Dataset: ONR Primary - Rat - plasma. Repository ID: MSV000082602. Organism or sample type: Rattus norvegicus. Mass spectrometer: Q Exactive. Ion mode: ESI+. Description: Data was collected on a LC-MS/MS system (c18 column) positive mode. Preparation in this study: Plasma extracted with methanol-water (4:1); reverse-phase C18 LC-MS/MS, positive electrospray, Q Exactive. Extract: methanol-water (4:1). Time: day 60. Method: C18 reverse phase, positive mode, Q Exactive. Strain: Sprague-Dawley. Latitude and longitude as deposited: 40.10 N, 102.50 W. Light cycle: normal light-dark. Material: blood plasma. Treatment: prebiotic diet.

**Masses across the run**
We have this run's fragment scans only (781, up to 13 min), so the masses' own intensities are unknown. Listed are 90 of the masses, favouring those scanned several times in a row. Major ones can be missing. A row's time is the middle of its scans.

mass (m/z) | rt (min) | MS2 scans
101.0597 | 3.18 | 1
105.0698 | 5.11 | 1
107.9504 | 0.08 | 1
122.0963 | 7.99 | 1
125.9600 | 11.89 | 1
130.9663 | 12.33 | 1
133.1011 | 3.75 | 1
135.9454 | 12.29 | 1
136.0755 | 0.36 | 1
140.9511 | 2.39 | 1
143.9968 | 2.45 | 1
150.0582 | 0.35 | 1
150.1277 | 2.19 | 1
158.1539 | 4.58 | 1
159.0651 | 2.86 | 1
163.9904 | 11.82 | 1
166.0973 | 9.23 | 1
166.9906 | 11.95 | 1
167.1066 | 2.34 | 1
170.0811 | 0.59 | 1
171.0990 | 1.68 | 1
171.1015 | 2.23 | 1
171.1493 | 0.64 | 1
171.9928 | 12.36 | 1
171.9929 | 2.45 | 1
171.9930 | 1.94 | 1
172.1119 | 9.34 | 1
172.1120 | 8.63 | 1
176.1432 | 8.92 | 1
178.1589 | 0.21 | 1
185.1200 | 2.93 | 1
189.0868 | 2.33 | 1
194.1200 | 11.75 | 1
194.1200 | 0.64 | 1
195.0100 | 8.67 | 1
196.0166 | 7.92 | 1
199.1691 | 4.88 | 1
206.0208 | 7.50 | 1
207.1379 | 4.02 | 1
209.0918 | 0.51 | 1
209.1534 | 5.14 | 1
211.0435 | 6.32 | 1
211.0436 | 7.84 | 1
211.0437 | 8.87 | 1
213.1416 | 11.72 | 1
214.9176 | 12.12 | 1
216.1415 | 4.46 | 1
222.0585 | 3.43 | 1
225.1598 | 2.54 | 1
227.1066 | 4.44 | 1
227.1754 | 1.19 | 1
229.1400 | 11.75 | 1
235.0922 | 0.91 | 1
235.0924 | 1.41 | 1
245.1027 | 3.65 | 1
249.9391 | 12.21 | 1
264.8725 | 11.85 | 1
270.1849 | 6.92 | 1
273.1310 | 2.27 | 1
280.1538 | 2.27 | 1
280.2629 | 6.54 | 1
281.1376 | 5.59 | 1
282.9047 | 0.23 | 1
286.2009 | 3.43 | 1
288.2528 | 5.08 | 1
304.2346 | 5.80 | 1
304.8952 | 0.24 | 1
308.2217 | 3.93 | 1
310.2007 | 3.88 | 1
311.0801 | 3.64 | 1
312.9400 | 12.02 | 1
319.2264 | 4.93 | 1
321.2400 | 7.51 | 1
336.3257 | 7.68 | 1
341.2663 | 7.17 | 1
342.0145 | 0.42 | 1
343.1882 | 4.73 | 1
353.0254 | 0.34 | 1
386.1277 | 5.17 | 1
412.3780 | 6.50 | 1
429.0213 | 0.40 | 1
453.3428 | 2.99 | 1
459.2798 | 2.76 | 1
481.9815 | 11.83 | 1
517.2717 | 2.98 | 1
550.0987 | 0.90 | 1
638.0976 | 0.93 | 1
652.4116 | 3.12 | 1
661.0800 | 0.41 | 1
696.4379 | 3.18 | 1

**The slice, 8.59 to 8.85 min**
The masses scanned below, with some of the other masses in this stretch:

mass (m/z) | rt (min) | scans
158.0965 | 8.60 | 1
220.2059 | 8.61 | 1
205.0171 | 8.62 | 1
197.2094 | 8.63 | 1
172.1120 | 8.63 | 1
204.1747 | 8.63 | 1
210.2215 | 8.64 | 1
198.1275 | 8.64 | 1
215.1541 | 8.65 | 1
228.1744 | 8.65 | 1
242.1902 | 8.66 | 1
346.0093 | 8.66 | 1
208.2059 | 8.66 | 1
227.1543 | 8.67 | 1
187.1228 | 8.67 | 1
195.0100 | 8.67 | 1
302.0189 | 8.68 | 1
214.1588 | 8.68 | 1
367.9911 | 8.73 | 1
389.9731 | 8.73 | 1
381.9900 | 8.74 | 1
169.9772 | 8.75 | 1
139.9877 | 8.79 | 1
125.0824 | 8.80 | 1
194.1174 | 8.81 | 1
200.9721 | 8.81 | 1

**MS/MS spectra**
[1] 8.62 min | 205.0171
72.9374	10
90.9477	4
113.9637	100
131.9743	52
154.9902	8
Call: Likely inorganic or metal-containing ion.

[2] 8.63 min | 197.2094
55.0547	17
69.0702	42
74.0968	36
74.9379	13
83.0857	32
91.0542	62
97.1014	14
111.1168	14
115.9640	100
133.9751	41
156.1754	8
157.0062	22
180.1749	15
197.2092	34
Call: Not annotated.

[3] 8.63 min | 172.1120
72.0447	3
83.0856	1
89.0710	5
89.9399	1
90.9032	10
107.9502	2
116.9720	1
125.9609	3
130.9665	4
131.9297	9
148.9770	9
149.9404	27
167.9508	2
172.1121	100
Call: Unknown.

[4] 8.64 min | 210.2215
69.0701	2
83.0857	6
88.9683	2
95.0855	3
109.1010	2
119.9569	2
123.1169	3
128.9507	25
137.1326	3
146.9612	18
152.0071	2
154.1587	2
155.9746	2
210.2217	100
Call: Best ion formula, uncertain: C14H28N+. This spectrum alone may not be enough to confirm it.

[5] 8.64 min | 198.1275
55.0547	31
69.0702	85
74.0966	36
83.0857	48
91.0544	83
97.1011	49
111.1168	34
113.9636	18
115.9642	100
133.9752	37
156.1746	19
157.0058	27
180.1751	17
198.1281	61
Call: Composition C14H16N+; not identified further.

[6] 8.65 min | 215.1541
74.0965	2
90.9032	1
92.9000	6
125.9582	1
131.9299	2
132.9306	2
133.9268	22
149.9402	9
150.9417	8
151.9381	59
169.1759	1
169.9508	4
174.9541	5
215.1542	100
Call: Likely inorganic or metal-containing ion.

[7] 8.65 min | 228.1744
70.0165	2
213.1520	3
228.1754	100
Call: Best ion formula, uncertain: C16H22N+. A better scan would help confirm this.
Assigned peaks:
  m/z 228.1754 C16H22N+ (precursor)
  m/z 213.1520 C15H19N+•

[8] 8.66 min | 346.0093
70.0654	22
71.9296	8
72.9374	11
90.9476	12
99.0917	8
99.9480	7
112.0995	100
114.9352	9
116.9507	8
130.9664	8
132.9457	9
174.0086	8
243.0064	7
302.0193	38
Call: Likely iron adduct ion: FeC10H14N2O8+.

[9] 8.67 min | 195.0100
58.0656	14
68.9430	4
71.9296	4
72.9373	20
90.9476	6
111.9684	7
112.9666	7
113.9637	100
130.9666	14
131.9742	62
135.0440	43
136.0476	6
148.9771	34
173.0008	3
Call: Likely inorganic or metal-containing ion.

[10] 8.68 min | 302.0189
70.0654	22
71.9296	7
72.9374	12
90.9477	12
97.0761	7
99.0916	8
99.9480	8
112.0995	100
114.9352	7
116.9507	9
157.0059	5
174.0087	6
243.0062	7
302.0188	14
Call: Not annotated.

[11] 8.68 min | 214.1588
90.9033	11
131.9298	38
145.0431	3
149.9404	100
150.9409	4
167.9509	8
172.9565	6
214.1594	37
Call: Likely inorganic or metal-containing ion.

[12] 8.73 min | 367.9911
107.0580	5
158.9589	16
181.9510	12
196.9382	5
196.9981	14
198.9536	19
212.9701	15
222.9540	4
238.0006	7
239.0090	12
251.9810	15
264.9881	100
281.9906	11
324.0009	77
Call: Likely iron adduct ion: FeC9H14NO11+.

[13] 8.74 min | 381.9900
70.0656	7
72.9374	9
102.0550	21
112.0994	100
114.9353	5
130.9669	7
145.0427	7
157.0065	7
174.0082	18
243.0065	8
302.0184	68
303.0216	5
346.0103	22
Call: No confident match or formula.

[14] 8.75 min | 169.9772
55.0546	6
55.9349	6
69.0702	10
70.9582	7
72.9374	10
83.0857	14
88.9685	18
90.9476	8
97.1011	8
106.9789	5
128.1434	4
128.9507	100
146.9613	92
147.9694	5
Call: Likely inorganic or metal-containing ion.

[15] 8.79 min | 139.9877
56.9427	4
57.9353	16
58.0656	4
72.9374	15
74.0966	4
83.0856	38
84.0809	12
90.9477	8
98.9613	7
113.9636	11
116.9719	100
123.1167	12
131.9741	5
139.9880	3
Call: Likely inorganic or metal-containing ion. A better scan would help confirm this.

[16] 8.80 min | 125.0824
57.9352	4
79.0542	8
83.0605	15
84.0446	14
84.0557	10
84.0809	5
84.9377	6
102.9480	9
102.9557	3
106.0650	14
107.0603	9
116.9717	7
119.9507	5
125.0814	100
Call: Best ion formula, uncertain: C5H9N4+. A better scan would help confirm this.

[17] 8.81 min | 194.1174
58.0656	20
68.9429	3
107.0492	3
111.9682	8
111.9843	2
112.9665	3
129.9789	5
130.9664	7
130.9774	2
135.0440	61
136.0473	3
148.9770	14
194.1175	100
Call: [M]+ of C11H16NO2; best candidate, uncertain: (4-carboxyphenyl)methyl-trimethylazanium, C[N+](C)(C)Cc1ccc(C(=O)O)cc1.
Assigned peaks:
  m/z 194.1175 C11H16NO2+ (precursor)
  m/z 135.0440 C8H7O2+
  m/z 107.0492 C7H7O+
  m/z 58.0656 C3H8N+
Chance of each structure for C11H16NO2 [M]+:
  53% (4-carboxyphenyl)methyl-trimethylazanium, C[N+](C)(C)Cc1ccc(C(=O)O)cc1
  47% not listed

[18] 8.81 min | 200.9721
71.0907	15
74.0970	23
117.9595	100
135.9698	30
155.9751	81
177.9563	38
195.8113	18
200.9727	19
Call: Likely inorganic or metal-containing ion.

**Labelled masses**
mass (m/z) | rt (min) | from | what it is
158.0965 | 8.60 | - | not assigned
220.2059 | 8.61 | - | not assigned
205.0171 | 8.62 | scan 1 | probably an inorganic or metal-containing ion
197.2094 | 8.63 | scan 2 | not assigned
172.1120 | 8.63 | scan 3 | not assigned
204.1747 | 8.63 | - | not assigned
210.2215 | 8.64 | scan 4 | tentatively C14H28N+
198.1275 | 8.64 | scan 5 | probably C14H16N+
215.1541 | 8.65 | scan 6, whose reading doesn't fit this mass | not assigned
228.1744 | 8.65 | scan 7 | tentatively C16H22N+
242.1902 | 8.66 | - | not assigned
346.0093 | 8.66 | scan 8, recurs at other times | probably an iron adduct ion (perhaps background, or a peak's tail)
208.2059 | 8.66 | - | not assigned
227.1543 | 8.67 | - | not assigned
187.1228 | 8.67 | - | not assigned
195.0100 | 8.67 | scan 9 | probably an inorganic or metal-containing ion
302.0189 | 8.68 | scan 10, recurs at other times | not assigned (perhaps background, or a peak's tail)
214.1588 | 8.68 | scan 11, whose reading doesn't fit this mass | not assigned
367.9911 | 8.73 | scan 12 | probably an iron adduct ion
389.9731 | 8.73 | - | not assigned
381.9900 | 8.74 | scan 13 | not assigned
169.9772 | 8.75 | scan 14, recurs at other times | probably an inorganic or metal-containing ion (perhaps background, or a peak's tail)
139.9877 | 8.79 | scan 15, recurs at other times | probably an inorganic or metal-containing ion (perhaps background, or a peak's tail)
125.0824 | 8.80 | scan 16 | tentatively C5H9N4+
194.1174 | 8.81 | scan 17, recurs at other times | tentatively (4-carboxyphenyl)methyl-trimethylazanium, C11H16NO2 [M]+, usually a lab contaminant (perhaps background, or a peak's tail)
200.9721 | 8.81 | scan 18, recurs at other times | probably an inorganic or metal-containing ion (perhaps background, or a peak's tail)